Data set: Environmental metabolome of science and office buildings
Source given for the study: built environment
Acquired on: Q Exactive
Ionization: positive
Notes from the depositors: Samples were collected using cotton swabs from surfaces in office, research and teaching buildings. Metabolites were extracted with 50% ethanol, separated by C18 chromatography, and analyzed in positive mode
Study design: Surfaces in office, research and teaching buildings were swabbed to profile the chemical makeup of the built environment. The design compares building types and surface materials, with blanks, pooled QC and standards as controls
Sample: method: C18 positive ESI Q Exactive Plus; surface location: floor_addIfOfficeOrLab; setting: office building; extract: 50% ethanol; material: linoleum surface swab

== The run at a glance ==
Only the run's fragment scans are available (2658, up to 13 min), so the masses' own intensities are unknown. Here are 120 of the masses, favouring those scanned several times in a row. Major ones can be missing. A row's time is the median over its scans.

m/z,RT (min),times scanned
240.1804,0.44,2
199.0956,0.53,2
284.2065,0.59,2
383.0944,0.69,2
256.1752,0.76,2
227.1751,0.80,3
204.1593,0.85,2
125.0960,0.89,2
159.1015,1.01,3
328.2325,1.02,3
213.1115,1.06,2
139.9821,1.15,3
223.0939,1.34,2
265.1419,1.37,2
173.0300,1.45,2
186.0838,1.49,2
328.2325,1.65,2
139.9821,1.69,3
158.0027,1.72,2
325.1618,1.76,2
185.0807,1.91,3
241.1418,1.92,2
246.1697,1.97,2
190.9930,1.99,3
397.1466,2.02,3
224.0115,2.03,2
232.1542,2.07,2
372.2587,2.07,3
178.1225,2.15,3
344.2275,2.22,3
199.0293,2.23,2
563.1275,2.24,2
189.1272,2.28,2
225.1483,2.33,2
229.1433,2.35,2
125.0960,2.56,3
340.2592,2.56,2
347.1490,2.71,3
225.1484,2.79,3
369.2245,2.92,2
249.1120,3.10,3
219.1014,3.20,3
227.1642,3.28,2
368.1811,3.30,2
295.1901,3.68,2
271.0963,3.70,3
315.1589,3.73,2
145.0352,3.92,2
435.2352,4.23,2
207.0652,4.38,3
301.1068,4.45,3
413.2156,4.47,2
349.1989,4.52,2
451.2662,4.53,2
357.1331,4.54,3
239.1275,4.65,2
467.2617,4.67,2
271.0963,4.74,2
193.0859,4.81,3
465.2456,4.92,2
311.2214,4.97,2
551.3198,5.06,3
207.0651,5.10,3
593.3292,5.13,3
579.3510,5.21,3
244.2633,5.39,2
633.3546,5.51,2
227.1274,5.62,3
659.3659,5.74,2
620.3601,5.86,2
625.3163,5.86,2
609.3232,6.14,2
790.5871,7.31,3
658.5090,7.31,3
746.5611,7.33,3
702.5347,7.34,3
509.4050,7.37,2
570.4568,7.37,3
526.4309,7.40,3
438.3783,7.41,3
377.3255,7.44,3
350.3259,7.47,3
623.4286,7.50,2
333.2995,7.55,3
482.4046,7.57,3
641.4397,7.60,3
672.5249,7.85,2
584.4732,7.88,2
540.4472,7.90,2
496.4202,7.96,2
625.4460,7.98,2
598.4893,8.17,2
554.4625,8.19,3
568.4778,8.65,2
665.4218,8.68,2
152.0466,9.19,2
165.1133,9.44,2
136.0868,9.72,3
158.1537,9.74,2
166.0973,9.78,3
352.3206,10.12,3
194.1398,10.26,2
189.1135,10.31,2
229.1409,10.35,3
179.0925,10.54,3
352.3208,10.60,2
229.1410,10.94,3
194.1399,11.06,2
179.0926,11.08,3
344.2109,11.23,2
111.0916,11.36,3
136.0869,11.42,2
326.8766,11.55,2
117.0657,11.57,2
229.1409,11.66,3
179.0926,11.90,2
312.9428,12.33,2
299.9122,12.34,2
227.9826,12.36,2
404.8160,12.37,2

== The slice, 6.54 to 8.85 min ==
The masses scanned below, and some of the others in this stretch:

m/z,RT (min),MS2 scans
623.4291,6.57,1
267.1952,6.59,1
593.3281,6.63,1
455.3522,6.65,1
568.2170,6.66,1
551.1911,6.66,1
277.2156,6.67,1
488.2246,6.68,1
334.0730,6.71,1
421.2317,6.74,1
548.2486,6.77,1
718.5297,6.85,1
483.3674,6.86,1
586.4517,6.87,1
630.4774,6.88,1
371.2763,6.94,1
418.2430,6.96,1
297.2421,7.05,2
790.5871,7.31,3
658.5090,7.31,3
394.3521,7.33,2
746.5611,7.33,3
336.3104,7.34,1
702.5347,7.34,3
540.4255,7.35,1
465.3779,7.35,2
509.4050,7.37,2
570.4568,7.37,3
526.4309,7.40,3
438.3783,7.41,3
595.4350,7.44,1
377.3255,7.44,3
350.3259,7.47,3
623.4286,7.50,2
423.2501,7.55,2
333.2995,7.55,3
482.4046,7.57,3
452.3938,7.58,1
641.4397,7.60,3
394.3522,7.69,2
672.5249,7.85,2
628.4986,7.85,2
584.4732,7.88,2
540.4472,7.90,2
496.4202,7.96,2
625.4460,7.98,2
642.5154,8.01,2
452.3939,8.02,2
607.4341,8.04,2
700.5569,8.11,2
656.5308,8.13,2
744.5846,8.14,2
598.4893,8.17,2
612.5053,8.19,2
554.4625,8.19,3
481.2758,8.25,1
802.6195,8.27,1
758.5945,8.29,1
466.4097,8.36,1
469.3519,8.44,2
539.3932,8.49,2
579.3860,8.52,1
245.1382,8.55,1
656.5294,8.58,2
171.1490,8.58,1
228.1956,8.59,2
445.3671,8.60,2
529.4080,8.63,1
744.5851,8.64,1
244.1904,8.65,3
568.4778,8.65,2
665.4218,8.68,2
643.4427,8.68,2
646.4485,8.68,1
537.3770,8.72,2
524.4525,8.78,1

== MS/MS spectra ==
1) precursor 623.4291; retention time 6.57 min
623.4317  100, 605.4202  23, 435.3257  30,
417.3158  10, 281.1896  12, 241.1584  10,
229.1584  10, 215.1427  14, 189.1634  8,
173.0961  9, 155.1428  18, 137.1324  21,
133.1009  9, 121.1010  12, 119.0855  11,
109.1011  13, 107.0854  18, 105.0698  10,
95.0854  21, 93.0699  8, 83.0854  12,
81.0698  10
Ion formula C39H59O6+; adduct and structure open.
Assigned peaks: 81.0698 C6H9+ | 83.0854 C6H11+ | 93.0699 C7H9+ | 95.0854 C7H11+ | 105.0698 C8H9+ | 107.0854 C8H11+ | 109.1011 C8H13+ | 119.0855 C9H11+ | 121.1010 C9H13+ | 133.1009 C10H13+ | 137.1324 C10H17+ | 155.1428 C10H19O+ | 173.0961 C12H13O+ | 189.1634 C14H21+ | 215.1427 C15H19O+ | 229.1584 C16H21O+ | 241.1584 C17H21O+ | 281.1896 C20H25O+ | 417.3158 C30H41O+ | 435.3257 C30H43O2+ (loss of C9H16O4) | 605.4202 C39H57O5+ (loss of H2O) | 623.4317 precursor

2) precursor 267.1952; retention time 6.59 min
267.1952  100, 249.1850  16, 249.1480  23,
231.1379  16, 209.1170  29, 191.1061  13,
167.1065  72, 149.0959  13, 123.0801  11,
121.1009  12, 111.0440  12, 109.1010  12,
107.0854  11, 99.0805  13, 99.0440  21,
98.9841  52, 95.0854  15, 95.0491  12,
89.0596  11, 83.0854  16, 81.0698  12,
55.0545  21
Ion formula C16H27O3+; adduct and structure open.
Assigned peaks: 55.0545 C4H7+ | 81.0698 C6H9+ (loss of C10H18O3) | 83.0854 C6H11+ (loss of C10H16O3) | 95.0491 C6H7O+ (loss of C10H20O2) | 95.0854 C7H11+ (loss of C9H16O3) | 99.0440 C5H7O2+ (loss of C11H20O) | 99.0805 C6H11O+ (loss of C10H16O2) | 107.0854 C8H11+ (loss of C8H16O3) | 109.1010 C8H13+ (loss of C8H14O3) | 111.0440 C6H7O2+ (loss of C10H20O) | 121.1009 C9H13+ (loss of C7H14O3) | 123.0801 C8H11O+ (loss of C8H16O2) | 149.0959 C10H13O+ (loss of C6H14O2) | 167.1065 C10H15O2+ (loss of C6H12O) | 209.1170 C12H17O3+ (loss of C4H10) | 249.1850 C16H25O2+ (loss of H2O) | 267.1952 precursor

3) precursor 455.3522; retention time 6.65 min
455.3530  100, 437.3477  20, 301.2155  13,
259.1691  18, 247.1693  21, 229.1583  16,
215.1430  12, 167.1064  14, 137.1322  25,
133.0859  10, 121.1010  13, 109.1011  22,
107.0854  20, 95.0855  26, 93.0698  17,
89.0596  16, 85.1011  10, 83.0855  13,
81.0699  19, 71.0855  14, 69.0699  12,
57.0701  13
Ion formula C30H47O3+; adduct and structure open.
Assigned peaks: 57.0701 C4H9+ | 69.0699 C5H9+ | 71.0855 C5H11+ | 81.0699 C6H9+ | 83.0855 C6H11+ | 85.1011 C6H13+ | 93.0698 C7H9+ | 95.0855 C7H11+ | 107.0854 C8H11+ | 109.1011 C8H13+ | 121.1010 C9H13+ | 137.1322 C10H17+ | 167.1064 C10H15O2+ | 215.1430 C15H19O+ | 229.1583 C16H21O+ | 247.1693 C16H23O2+ | 259.1691 C17H23O2+ (loss of C13H24O) | 301.2155 C20H29O2+ (loss of C10H18O) | 455.3530 precursor

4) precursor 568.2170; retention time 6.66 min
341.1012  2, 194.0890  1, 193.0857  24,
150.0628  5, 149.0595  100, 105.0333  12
Likely formula C30H30O10 ([M+NH4]+, ion C30H34NO10+).
Assigned peaks: 105.0333 C7H5O+ | 149.0595 C9H9O2+ | 193.0857 C11H13O3+
Ranked candidates for C30H30O10 [M+NH4]+: 0.19 O=C(OCCOCCOC(=O)c1ccccc1C(=O)OCCOCCOC(=O)c1ccccc1)c1ccccc1 (in silico) | 0.81 not listed

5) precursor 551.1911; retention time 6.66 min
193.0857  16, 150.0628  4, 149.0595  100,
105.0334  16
Elutes with scan 4, and the two masses fit one molecule, C30H30O10, as [M+NH4]+ there and [M+H]+ here. That would make the ion C30H31O10+.
Assigned peaks: 105.0334 C7H5O+ | 149.0595 C9H9O2+ | 193.0857 C11H13O3+

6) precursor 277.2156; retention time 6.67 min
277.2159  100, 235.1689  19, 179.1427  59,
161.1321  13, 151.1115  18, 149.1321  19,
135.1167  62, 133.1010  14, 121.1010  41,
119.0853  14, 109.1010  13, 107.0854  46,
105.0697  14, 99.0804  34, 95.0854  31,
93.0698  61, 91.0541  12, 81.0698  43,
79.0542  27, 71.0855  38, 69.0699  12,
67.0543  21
Ion formula C18H29O2+; adduct and structure open.
Assigned peaks: 67.0543 C5H7+ | 69.0699 C5H9+ | 71.0855 C5H11+ | 79.0542 C6H7+ (loss of C12H22O2) | 81.0698 C6H9+ (loss of C12H20O2) | 91.0541 C7H7+ (loss of C11H22O2) | 93.0698 C7H9+ (loss of C11H20O2) | 95.0854 C7H11+ (loss of C11H18O2) | 99.0804 C6H11O+ (loss of C12H18O) | 105.0697 C8H9+ (loss of C10H20O2) | 107.0854 C8H11+ (loss of C10H18O2) | 109.1010 C8H13+ (loss of C10H16O2) | 119.0853 C9H11+ (loss of C9H18O2) | 121.1010 C9H13+ (loss of C9H16O2) | 133.1010 C10H13+ (loss of C8H16O2) | 135.1167 C10H15+ (loss of C8H14O2) | 149.1321 C11H17+ (loss of C7H12O2) | 151.1115 C10H15O+ (loss of C8H14O) | 161.1321 C12H17+ (loss of C6H12O2) | 179.1427 C12H19O+ (loss of C6H10O) | 235.1689 C15H23O2+ (loss of C3H6) | 277.2159 precursor

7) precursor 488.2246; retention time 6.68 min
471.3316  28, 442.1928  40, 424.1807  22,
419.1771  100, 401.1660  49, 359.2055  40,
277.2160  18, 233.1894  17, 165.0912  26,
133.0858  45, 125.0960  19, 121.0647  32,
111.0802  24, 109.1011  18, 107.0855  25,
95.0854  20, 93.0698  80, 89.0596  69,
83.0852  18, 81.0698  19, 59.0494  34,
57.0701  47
Small ions: 165.0912 C10H13O2+, 133.0858 C6H13O3+, 125.0960 C8H13O+, 121.0647 C8H9O+, 111.0802 C7H11O+, 109.1011 C8H13+, 107.0855 C8H11+, 95.0854 C7H11+, 93.0698 C7H9+, 89.0596 C4H9O2+, 83.0852 C6H11+, 81.0698 C6H9+, 59.0494 C3H7O+, 57.0701 C4H9+.

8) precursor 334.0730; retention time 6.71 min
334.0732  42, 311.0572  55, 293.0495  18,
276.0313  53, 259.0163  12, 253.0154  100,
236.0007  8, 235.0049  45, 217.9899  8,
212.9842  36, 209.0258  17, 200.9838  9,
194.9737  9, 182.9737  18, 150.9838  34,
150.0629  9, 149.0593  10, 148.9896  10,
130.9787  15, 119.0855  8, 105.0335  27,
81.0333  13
Likely iron adduct ion: FeC15H20NO4+.

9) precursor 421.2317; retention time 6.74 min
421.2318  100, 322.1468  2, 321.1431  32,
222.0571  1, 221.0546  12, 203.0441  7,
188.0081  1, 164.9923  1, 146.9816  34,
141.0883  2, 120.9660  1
Ion formula C18H39NaO7P+; adduct and structure open. Class: Organic phosphoric acids and derivatives.
Assigned peaks: 141.0883 C6H14NaO2+ | 146.9816 C2H5NaO4P+ | 203.0441 C6H13NaO4P+ | 221.0546 C6H15NaO5P+ | 321.1431 C12H27NaO6P+ (loss of C6H12O) | 421.2318 precursor

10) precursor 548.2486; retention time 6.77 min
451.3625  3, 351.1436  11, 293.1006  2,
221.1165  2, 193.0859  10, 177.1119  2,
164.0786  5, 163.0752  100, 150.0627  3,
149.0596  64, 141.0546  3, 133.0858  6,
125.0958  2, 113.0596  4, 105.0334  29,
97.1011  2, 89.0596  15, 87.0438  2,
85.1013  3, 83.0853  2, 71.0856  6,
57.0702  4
Likely formula C28H34O10 ([M+NH4]+, ion C28H38NO10+). Class: Benzene and substituted derivatives.
Assigned peaks: 57.0702 C4H9+ | 71.0856 C5H11+ | 89.0596 C4H9O2+ | 105.0334 C7H5O+ | 113.0596 C6H9O2+ | 133.0858 C6H13O3+ | 149.0596 C9H9O2+ | 163.0752 C10H11O2+ | 193.0859 C11H13O3+ | 351.1436 C18H23O7+ (loss of C10H15NO3)

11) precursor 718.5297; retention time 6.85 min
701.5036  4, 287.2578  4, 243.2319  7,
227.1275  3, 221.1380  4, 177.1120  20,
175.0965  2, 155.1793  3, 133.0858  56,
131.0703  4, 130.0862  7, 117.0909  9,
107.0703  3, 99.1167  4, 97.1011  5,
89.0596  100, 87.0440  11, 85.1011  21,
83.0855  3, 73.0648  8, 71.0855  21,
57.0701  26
Likely formula C35H72O13 ([M+NH4]+, ion C35H76NO13+). Class: Organooxygen compounds.
Assigned peaks: 57.0701 C4H9+ | 71.0855 C5H11+ | 73.0648 C4H9O+ | 85.1011 C6H13+ | 87.0440 C4H7O2+ | 89.0596 C4H9O2+ | 97.1011 C7H13+ | 99.1167 C7H15+ | 117.0909 C6H13O2+ | 131.0703 C6H11O3+ | 133.0858 C6H13O3+ | 177.1120 C8H17O4+ | 221.1380 C10H21O5+ | 243.2319 C15H31O2+ | 287.2578 C17H35O3+
Ranked candidates for C35H72O13 [M+NH4]+: 0.48 CCCCCCCCCCCOCCOCCOCCOCCOCCOCCOCCOCCOCCOCCOCCOCCO | 0.52 not listed

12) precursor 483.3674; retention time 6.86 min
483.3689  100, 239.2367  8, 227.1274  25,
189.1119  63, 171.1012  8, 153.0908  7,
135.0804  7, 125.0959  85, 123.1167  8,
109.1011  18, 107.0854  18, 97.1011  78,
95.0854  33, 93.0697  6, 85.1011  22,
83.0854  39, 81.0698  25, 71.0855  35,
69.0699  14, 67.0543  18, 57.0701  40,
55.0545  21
Best formula C28H50O6 as [M+H]+; not identified further.
Assigned peaks: 55.0545 C4H7+ | 57.0701 C4H9+ | 67.0543 C5H7+ | 69.0699 C5H9+ | 71.0855 C5H11+ | 81.0698 C6H9+ | 83.0854 C6H11+ | 85.1011 C6H13+ | 93.0697 C7H9+ | 95.0854 C7H11+ | 97.1011 C7H13+ | 107.0854 C8H11+ | 109.1011 C8H13+ | 123.1167 C9H15+ | 125.0959 C8H13O+ | 135.0804 C9H11O+ | 153.0908 C9H13O2+ | 171.1012 C9H15O3+ | 189.1119 C9H17O4+ | 227.1274 C12H19O4+ | 239.2367 C16H31O+ | 483.3689 precursor

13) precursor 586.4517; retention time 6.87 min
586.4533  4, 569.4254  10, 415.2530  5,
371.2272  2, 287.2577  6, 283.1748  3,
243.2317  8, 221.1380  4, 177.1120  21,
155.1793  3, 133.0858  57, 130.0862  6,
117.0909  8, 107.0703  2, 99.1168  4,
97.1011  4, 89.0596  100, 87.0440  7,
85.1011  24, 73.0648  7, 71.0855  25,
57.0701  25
Ion formula C29H64NO10+; adduct and structure open. Class: Organooxygen compounds.
Assigned peaks: 57.0701 C4H9+ | 71.0855 C5H11+ | 73.0648 C4H9O+ | 85.1011 C6H13+ | 87.0440 C4H7O2+ | 89.0596 C4H9O2+ | 97.1011 C7H13+ | 99.1168 C7H15+ | 117.0909 C6H13O2+ | 133.0858 C6H13O3+ | 177.1120 C8H17O4+ | 221.1380 C10H21O5+ | 243.2317 C15H31O2+ | 287.2577 C17H35O3+ | 415.2530 C18H39O10+ (loss of C11H25N) | 569.4254 C29H61O10+ (loss of NH3) | 586.4533 precursor

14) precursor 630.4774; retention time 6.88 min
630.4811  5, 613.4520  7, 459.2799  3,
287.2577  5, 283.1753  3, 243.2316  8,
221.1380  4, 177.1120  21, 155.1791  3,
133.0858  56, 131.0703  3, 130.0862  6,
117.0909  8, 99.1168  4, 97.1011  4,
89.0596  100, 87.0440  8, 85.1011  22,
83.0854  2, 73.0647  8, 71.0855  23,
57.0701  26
Ion formula C31H68NO11+; adduct and structure open. Class: Organooxygen compounds.
Assigned peaks: 57.0701 C4H9+ | 71.0855 C5H11+ | 73.0647 C4H9O+ | 85.1011 C6H13+ | 87.0440 C4H7O2+ | 89.0596 C4H9O2+ | 97.1011 C7H13+ | 99.1168 C7H15+ | 117.0909 C6H13O2+ | 133.0858 C6H13O3+ | 177.1120 C8H17O4+ | 243.2316 C15H31O2+ | 287.2577 C17H35O3+ | 613.4520 C31H65O11+ (loss of NH3) | 630.4811 precursor

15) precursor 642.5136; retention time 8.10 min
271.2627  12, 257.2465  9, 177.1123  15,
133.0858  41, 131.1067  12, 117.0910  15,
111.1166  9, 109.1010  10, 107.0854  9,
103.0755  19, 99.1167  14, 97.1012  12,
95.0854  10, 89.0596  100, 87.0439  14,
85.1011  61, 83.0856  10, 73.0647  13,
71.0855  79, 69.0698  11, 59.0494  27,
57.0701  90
Likely formula C33H68O10 ([M+NH4]+, ion C33H72NO10+). Class: Organooxygen compounds.
Assigned peaks: 57.0701 C4H9+ | 59.0494 C3H7O+ | 69.0698 C5H9+ | 71.0855 C5H11+ | 73.0647 C4H9O+ | 83.0856 C6H11+ | 85.1011 C6H13+ | 87.0439 C4H7O2+ | 89.0596 C4H9O2+ | 95.0854 C7H11+ | 97.1012 C7H13+ | 99.1167 C7H15+ | 103.0755 C5H11O2+ | 107.0854 C8H11+ | 109.1010 C8H13+ | 111.1166 C8H15+ | 117.0910 C6H13O2+ | 131.1067 C7H15O2+ | 133.0858 C6H13O3+ | 177.1123 C8H17O4+ | 257.2465 C16H33O2+ | 271.2627 C17H35O2+
Ranked candidates for C33H68O10 [M+NH4]+: 0.15 CCCCCCCCCCCCOCC(C)OCC(C)OCC(C)OCCOCCOCCOCCOCCOCCO | 0.06 CCCCCCCCCCCCCOCC(C)OCC(C)OCCOCCOCCOCCOCCOCCOCCO | 0.79 not listed

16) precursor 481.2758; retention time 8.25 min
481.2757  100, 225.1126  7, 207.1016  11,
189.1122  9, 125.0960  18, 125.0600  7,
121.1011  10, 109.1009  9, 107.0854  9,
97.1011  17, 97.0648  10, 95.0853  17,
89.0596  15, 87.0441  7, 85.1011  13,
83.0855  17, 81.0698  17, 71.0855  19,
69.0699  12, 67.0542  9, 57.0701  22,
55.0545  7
Likely formula C24H42O8 ([M+Na]+, ion C24H42NaO8+). Class: Carboxylic acids and derivatives. Another ion of the same compound would help confirm this.
Assigned peaks: 55.0545 C4H7+ | 57.0701 C4H9+ | 67.0542 C5H7+ | 69.0699 C5H9+ | 71.0855 C5H11+ | 81.0698 C6H9+ | 83.0855 C6H11+ | 85.1011 C6H13+ | 87.0441 C4H7O2+ | 89.0596 C4H9O2+ | 95.0853 C7H11+ | 97.0648 C6H9O+ | 97.1011 C7H13+ | 107.0854 C8H11+ | 109.1009 C8H13+ | 121.1011 C9H13+ | 125.0600 C7H9O2+ | 125.0960 C8H13O+ | 189.1122 C9H17O4+ | 207.1016 C12H15O3+ | 225.1126 C12H17O4+ | 481.2757 precursor

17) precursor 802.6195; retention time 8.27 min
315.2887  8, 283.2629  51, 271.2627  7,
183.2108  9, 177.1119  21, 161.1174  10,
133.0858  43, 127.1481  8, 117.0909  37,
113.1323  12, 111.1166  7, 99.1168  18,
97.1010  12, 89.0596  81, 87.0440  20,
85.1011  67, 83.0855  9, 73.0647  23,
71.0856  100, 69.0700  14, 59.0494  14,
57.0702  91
Small ions: 161.1174 C8H17O3+, 133.0858 C6H13O3+, 127.1481 C9H19+, 117.0909 C6H13O2+, 113.1323 C8H17+, 111.1166 C8H15+, 99.1168 C7H15+, 97.1010 C7H13+, 89.0596 C4H9O2+, 87.0440 C4H7O2+, 85.1011 C6H13+, 83.0855 C6H11+, 73.0647 C4H9O+, 71.0856 C5H11+, 69.0700 C5H9+, 59.0494 C3H7O+, 57.0702 C4H9+.

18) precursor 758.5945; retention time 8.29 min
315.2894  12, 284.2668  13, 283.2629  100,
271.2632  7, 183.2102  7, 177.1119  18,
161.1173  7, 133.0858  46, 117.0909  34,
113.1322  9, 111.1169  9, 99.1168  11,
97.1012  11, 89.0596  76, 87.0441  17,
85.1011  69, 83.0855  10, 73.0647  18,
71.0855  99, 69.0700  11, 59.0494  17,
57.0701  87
Likely formula C39H80O12 ([M+NH4]+, ion C39H84NO12+). Class: Organooxygen compounds.
Assigned peaks: 57.0701 C4H9+ | 59.0494 C3H7O+ | 69.0700 C5H9+ | 71.0855 C5H11+ | 73.0647 C4H9O+ | 83.0855 C6H11+ | 85.1011 C6H13+ | 87.0441 C4H7O2+ | 89.0596 C4H9O2+ | 97.1012 C7H13+ | 99.1168 C7H15+ | 111.1169 C8H15+ | 113.1322 C8H17+ | 117.0909 C6H13O2+ | 133.0858 C6H13O3+ | 161.1173 C8H17O3+ | 177.1119 C8H17O4+ | 183.2102 C13H27+ | 271.2632 C17H35O2+ | 283.2629 C18H35O2+ | 315.2894 C19H39O3+
Ranked candidates for C39H80O12 [M+NH4]+: 0.09 CCCCCCCCCCCCOCC(C)OCC(C)OCC(C)OCC(C)OCC(C)OCCOCCOCCOCCOCCOCCO | 0.07 CCCCCCCCCCCCCOCC(C)OCC(C)OCC(C)OCC(C)OCCOCCOCCOCCOCCOCCOCCO (in silico) | 0.04 CCCCCCCCCCCCCCCCCOCCOCCOCCOCCOCCOCCOCCOCCOCCOCCOCCO | 0.80 not listed

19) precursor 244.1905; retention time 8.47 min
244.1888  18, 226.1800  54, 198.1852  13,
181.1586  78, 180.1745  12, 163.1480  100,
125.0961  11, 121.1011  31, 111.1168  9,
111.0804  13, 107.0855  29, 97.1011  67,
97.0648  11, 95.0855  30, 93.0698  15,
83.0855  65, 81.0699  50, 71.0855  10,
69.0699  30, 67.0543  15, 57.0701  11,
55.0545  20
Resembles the [M+H]+ spectrum of Brassylic acid (O=C(O)CCCCCCCCCCCC(=O)O, m/z 245.1747); the precursor differs by +HN -O. That gives C13H25NO3 ([M+H]+). Suggests O replaced by NH (such as acid to amide). The link is tentative.
Assigned peaks: 55.0545 C4H7+ (loss of C9H19NO3) | 57.0701 C4H9+ (loss of C9H17NO3) | 67.0543 C5H7+ (loss of C8H19NO3) | 69.0699 C5H9+ (loss of C8H17NO3) | 71.0855 C5H11+ (loss of C8H15NO3) | 81.0699 C6H9+ (loss of C7H17NO3) | 83.0855 C6H11+ (loss of C7H15NO3) | 93.0698 C7H9+ | 95.0855 C7H11+ (loss of C6H15NO3) | 97.0648 C6H9O+ (loss of C7H17NO2) | 97.1011 C7H13+ (loss of C6H13NO3) | 107.0855 C8H11+ | 111.0804 C7H11O+ (loss of C6H15NO2) | 121.1011 C9H13+ | 125.0961 C8H13O+ (loss of C5H13NO2) | 163.1480 C12H19+ | 180.1745 C12H22N+ (loss of CH2O2 + H2O) | 181.1586 C12H21O+ (loss of CH5NO2) | 198.1852 C12H24NO+ (loss of CH2O2) | 226.1800 C13H24NO2+ (loss of H2O) | 244.1888 precursor

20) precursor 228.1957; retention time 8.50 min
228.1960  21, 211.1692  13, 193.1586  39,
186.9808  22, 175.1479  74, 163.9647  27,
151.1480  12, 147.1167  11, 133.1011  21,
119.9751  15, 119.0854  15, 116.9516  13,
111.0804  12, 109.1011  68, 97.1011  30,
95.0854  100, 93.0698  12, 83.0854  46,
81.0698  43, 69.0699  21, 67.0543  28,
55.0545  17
Ion formula C13H26NO2+; adduct and structure open. Class: Fatty Acyls.
Assigned peaks: 55.0545 C4H7+ (loss of C9H19NO2) | 67.0543 C5H7+ (loss of C8H19NO2) | 69.0699 C5H9+ (loss of C8H17NO2) | 81.0698 C6H9+ (loss of C7H17NO2) | 83.0854 C6H11+ (loss of C7H15NO2) | 93.0698 C7H9+ | 95.0854 C7H11+ (loss of C6H15NO2) | 97.1011 C7H13+ (loss of C6H13NO2) | 109.1011 C8H13+ (loss of C5H13NO2) | 111.0804 C7H11O+ (loss of C6H15NO) | 119.0854 C9H11+ | 133.1011 C10H13+ | 147.1167 C11H15+ | 151.1480 C11H19+ (loss of C2H7NO2) | 175.1479 C13H19+ (loss of 2 H2O + NH3) | 193.1586 C13H21O+ (loss of H2O + NH3) | 211.1692 C13H23O2+ (loss of NH3) | 228.1960 precursor

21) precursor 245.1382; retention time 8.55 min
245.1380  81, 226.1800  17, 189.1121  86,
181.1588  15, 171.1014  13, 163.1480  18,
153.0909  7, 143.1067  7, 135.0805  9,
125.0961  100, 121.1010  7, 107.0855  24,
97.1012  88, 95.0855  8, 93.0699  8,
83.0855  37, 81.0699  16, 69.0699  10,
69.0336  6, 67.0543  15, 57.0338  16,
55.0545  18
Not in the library, but it fragments like Diethyl 2-methyl-3-oxosuccinate (CCOC(=O)C(=O)C(C)C(=O)OCC) offset by +42.0470 = +C3H6. Ion C12H21O5+, neutral C12H20O5. The formula is firmer than the structure.
Assigned peaks: 55.0545 C4H7+ (loss of C8H14O5) | 57.0338 C3H5O+ (loss of C9H16O4) | 67.0543 C5H7+ (loss of C7H14O5) | 69.0336 C4H5O+ (loss of C8H16O4) | 69.0699 C5H9+ (loss of C7H12O5) | 81.0699 C6H9+ (loss of C6H12O5) | 83.0855 C6H11+ (loss of C6H10O5) | 93.0699 C7H9+ (loss of C5H12O5) | 97.1012 C7H13+ (loss of C5H8O5) | 107.0855 C8H11+ (loss of C4H10O5) | 121.1010 C9H13+ (loss of C3H8O5) | 125.0961 C8H13O+ (loss of C4H8O4) | 135.0805 C9H11O+ | 153.0909 C9H13O2+ (loss of C3H8O3) | 171.1014 C9H15O3+ (loss of C3H6O2) | 189.1121 C9H17O4+ (loss of C3H4O) | 245.1380 precursor

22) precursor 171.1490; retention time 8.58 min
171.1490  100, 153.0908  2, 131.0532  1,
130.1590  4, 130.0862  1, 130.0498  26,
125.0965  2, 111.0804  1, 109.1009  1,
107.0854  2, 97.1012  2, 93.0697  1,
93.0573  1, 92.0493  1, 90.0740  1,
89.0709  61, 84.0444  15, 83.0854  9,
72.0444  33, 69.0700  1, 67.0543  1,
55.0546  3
Likely formula C9H18N2O ([M+H]+, ion C9H19N2O+).
Assigned peaks: 55.0546 C4H7+ (loss of C5H12N2O) | 72.0444 C3H6NO+ (loss of C6H13N) | 83.0854 C6H11+ (loss of C3H8N2O) | 84.0444 C4H6NO+ (loss of C5H13N) | 89.0709 C3H9N2O+ (loss of C6H10) | 171.1490 precursor
Ranked candidates for C9H18N2O [M+H]+: 0.14 3-Cyclohexyl-1,1-dimethylurea, CN(C)C(=O)NC1CCCCC1 | 0.86 not listed

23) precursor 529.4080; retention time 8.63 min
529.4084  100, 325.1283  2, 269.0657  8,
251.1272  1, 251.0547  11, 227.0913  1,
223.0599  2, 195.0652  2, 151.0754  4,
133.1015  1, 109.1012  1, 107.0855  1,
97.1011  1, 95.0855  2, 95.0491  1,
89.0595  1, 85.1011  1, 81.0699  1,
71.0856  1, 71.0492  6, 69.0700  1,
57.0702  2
Best ion formula, uncertain: C28H58NaO7+. Another ion of the same compound would help confirm this.

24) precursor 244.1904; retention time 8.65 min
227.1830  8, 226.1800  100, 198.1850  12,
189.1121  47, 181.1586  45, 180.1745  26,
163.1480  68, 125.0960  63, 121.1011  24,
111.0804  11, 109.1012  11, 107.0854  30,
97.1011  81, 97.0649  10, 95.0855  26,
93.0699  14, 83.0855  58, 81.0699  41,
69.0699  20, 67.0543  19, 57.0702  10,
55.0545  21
Ion formula C13H26NO3+; adduct and structure open.
Assigned peaks: 55.0545 C4H7+ (loss of C9H19NO3) | 57.0702 C4H9+ (loss of C9H17NO3) | 67.0543 C5H7+ (loss of C8H19NO3) | 69.0699 C5H9+ (loss of C8H17NO3) | 81.0699 C6H9+ (loss of C7H17NO3) | 83.0855 C6H11+ (loss of C7H15NO3) | 93.0699 C7H9+ | 95.0855 C7H11+ (loss of C6H15NO3) | 97.0649 C6H9O+ (loss of C7H17NO2) | 97.1011 C7H13+ (loss of C6H13NO3) | 107.0854 C8H11+ | 109.1012 C8H13+ (loss of C5H13NO3) | 111.0804 C7H11O+ (loss of C6H15NO2) | 121.1011 C9H13+ | 125.0960 C8H13O+ (loss of C5H13NO2) | 163.1480 C12H19+ | 180.1745 C12H22N+ (loss of CH2O2 + H2O) | 181.1586 C12H21O+ (loss of CH5NO2) | 198.1850 C12H24NO+ (loss of CH2O2) | 226.1800 C13H24NO2+ (loss of H2O)

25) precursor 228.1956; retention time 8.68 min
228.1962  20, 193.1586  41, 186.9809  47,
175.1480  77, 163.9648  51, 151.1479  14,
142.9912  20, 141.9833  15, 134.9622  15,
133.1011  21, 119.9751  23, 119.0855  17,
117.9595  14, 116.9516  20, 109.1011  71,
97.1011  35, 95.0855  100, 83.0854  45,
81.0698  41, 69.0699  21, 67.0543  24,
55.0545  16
Ion formula C13H26NO2+; adduct and structure open.
Assigned peaks: 55.0545 C4H7+ (loss of C9H19NO2) | 67.0543 C5H7+ (loss of C8H19NO2) | 69.0699 C5H9+ (loss of C8H17NO2) | 81.0698 C6H9+ (loss of C7H17NO2) | 83.0854 C6H11+ (loss of C7H15NO2) | 95.0855 C7H11+ (loss of C6H15NO2) | 97.1011 C7H13+ (loss of C6H13NO2) | 109.1011 C8H13+ (loss of C5H13NO2) | 119.0855 C9H11+ | 133.1011 C10H13+ | 151.1479 C11H19+ (loss of C2H7NO2) | 175.1480 C13H19+ (loss of 2 H2O + NH3) | 193.1586 C13H21O+ (loss of H2O + NH3) | 228.1962 precursor

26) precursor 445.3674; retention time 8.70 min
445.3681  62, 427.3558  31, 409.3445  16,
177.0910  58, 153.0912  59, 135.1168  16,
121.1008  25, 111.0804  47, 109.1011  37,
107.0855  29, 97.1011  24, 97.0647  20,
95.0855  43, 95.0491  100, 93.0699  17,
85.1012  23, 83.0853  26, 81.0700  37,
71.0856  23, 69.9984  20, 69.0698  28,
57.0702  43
Ion formula C29H49O3+; adduct and structure open.
Assigned peaks: 57.0702 C4H9+ | 69.0698 C5H9+ | 71.0856 C5H11+ | 81.0700 C6H9+ | 83.0853 C6H11+ | 85.1012 C6H13+ | 93.0699 C7H9+ | 95.0491 C6H7O+ | 95.0855 C7H11+ | 97.0647 C6H9O+ | 97.1011 C7H13+ | 107.0855 C8H11+ | 109.1011 C8H13+ | 111.0804 C7H11O+ | 121.1008 C9H13+ | 135.1168 C10H15+ | 153.0912 C9H13O2+ | 177.0910 C11H13O2+ | 427.3558 C29H47O2+ (loss of H2O) | 445.3681 precursor

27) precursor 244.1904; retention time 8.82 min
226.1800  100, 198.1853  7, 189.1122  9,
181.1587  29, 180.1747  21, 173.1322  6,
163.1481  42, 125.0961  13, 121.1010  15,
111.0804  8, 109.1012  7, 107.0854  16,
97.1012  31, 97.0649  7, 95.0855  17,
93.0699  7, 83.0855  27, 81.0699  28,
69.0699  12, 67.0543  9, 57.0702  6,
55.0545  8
Likely formula C13H25NO3 ([M+H]+, ion C13H26NO3+).
Assigned peaks: 55.0545 C4H7+ (loss of C9H19NO3) | 57.0702 C4H9+ (loss of C9H17NO3) | 67.0543 C5H7+ (loss of C8H19NO3) | 69.0699 C5H9+ (loss of C8H17NO3) | 81.0699 C6H9+ (loss of C7H17NO3) | 83.0855 C6H11+ (loss of C7H15NO3) | 93.0699 C7H9+ | 95.0855 C7H11+ (loss of C6H15NO3) | 97.0649 C6H9O+ (loss of C7H17NO2) | 97.1012 C7H13+ (loss of C6H13NO3) | 107.0854 C8H11+ | 109.1012 C8H13+ (loss of C5H13NO3) | 111.0804 C7H11O+ (loss of C6H15NO2) | 121.1010 C9H13+ | 125.0961 C8H13O+ (loss of C5H13NO2) | 163.1481 C12H19+ | 173.1322 C13H17+ | 180.1747 C12H22N+ (loss of CH2O2 + H2O) | 181.1587 C12H21O+ (loss of CH5NO2) | 198.1853 C12H24NO+ (loss of CH2O2) | 226.1800 C13H24NO2+ (loss of H2O)
Ranked candidates for C13H25NO3 [M+H]+: 0.16 12-formamidododecanoic acid, O=CNCCCCCCCCCCCC(=O)O | 0.09 N-Undecanoylglycine, CCCCCCCCCCC(=O)NCC(=O)O | 0.03 13-amino-13-oxotridecanoic acid, NC(=O)CCCCCCCCCCCC(=O)O (in silico) | 0.72 not listed

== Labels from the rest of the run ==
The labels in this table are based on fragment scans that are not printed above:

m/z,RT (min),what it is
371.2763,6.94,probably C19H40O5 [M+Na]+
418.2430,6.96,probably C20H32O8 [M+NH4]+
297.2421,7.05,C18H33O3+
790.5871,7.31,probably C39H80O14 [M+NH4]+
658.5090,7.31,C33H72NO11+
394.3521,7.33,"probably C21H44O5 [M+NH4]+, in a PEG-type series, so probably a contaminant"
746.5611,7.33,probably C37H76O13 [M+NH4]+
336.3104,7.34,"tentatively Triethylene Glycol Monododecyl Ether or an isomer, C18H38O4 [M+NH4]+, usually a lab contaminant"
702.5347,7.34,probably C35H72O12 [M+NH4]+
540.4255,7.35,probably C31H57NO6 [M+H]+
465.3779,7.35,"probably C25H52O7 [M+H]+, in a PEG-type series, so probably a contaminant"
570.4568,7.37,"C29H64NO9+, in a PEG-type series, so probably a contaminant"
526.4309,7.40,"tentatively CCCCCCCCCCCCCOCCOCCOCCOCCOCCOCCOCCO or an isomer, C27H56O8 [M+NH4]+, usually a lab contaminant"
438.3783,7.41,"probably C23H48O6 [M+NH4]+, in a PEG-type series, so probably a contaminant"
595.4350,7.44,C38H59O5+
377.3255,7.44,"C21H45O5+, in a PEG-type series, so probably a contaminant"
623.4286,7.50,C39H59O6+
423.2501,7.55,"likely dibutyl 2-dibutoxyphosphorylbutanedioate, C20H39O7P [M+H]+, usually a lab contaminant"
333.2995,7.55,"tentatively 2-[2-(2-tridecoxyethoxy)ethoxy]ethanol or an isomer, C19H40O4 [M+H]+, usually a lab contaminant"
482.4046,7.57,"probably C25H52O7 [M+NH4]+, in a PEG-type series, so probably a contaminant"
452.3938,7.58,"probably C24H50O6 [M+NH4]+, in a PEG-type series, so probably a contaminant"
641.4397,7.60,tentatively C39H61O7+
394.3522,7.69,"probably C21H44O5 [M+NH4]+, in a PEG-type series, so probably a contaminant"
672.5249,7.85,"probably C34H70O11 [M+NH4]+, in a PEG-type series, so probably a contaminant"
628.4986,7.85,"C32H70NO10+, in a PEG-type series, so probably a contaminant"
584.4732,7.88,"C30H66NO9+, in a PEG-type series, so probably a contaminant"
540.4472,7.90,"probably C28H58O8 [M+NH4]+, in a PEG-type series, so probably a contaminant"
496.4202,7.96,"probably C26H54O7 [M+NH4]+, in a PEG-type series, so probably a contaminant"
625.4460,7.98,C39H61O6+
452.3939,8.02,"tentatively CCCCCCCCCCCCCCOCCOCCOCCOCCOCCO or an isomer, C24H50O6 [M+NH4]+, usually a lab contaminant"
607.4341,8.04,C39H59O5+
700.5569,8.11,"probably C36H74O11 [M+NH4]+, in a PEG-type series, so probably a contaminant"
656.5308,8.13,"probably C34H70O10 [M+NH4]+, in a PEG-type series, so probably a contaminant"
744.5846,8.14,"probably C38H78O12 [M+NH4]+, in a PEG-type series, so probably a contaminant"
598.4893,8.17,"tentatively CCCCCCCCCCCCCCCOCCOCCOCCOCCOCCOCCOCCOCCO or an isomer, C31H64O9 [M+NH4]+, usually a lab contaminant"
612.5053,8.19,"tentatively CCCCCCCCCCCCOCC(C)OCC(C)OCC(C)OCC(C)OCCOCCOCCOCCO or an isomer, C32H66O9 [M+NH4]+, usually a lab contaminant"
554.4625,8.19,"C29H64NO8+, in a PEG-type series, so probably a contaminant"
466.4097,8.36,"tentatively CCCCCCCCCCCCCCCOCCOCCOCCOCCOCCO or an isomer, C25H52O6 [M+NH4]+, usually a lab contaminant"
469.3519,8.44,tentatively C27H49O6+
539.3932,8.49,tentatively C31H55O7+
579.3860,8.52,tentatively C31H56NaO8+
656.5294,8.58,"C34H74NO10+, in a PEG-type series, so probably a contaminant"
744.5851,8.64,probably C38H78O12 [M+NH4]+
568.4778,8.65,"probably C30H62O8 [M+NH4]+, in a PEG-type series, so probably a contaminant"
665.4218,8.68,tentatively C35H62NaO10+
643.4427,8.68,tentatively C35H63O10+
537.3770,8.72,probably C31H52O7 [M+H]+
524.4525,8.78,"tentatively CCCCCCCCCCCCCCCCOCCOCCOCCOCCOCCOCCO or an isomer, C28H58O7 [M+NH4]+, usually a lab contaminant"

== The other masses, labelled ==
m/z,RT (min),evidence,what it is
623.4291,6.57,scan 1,C39H59O6+
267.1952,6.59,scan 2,C16H27O3+
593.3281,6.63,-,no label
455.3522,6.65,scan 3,C30H47O3+
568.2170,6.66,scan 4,probably C30H30O10 [M+NH4]+
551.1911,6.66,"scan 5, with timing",probably [M+H]+ of the molecule that gives 568.2170 (C30H30O10)
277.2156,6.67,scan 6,C18H29O2+
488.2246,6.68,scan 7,no label
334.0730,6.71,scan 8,probably an iron adduct ion
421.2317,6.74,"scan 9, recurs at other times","C18H39NaO7P+ (perhaps background, or a peak's tail)"
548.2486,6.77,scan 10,probably C28H34O10 [M+NH4]+
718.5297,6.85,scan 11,"probably C35H72O13 [M+NH4]+, in a PEG-type series, so probably a contaminant"
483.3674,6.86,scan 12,probably C28H50O6 [M+H]+
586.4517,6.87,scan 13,"C29H64NO10+, in a PEG-type series, so probably a contaminant"
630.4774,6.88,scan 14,"C31H68NO11+, in a PEG-type series, so probably a contaminant"
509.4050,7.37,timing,"probably [M+H]+ of the molecule that gives 526.4309 (tentatively CCCCCCCCCCCCCOCCOCCOCCOCCOCCOCCOCCO or an isomer), usually a lab contaminant"
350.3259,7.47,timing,"probably [M+NH4]+ of the molecule that gives 333.2995 (tentatively 2-[2-(2-tridecoxyethoxy)ethoxy]ethanol or an isomer), usually a lab contaminant"
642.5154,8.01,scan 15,"probably C33H68O10 [M+NH4]+, in a PEG-type series, so probably a contaminant"
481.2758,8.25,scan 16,probably C24H42O8 [M+Na]+
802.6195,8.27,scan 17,no label
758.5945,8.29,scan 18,probably C39H80O12 [M+NH4]+
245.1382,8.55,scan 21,C12H21O5+
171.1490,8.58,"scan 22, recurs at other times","probably C9H18N2O [M+H]+ (perhaps background, or a peak's tail)"
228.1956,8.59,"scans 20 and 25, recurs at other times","C13H26NO2+ (perhaps background, or a peak's tail)"
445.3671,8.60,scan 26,C29H49O3+
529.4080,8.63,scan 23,tentatively C28H58NaO7+
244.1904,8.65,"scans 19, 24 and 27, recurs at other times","probably C13H25NO3 [M+H]+ (perhaps background, or a peak's tail)"
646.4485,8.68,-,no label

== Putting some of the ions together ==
- At 6.66 min, 2 masses probably come from one molecule, C30H30O10: 568.2170 [M+NH4]+ and 551.1911 [M+H]+.
- At 7.40 min, 2 masses probably come from one molecule, tentatively CCCCCCCCCCCCCOCCOCCOCCOCCOCCOCCOCCO or an isomer (C27H56O8), usually a lab contaminant: 526.4309 [M+NH4]+ and 509.4050 [M+H]+.
- At 7.55 min, 2 masses probably come from one molecule, tentatively 2-[2-(2-tridecoxyethoxy)ethoxy]ethanol or an isomer (C19H40O4), usually a lab contaminant: 333.2995 [M+H]+ and 350.3259 [M+NH4]+.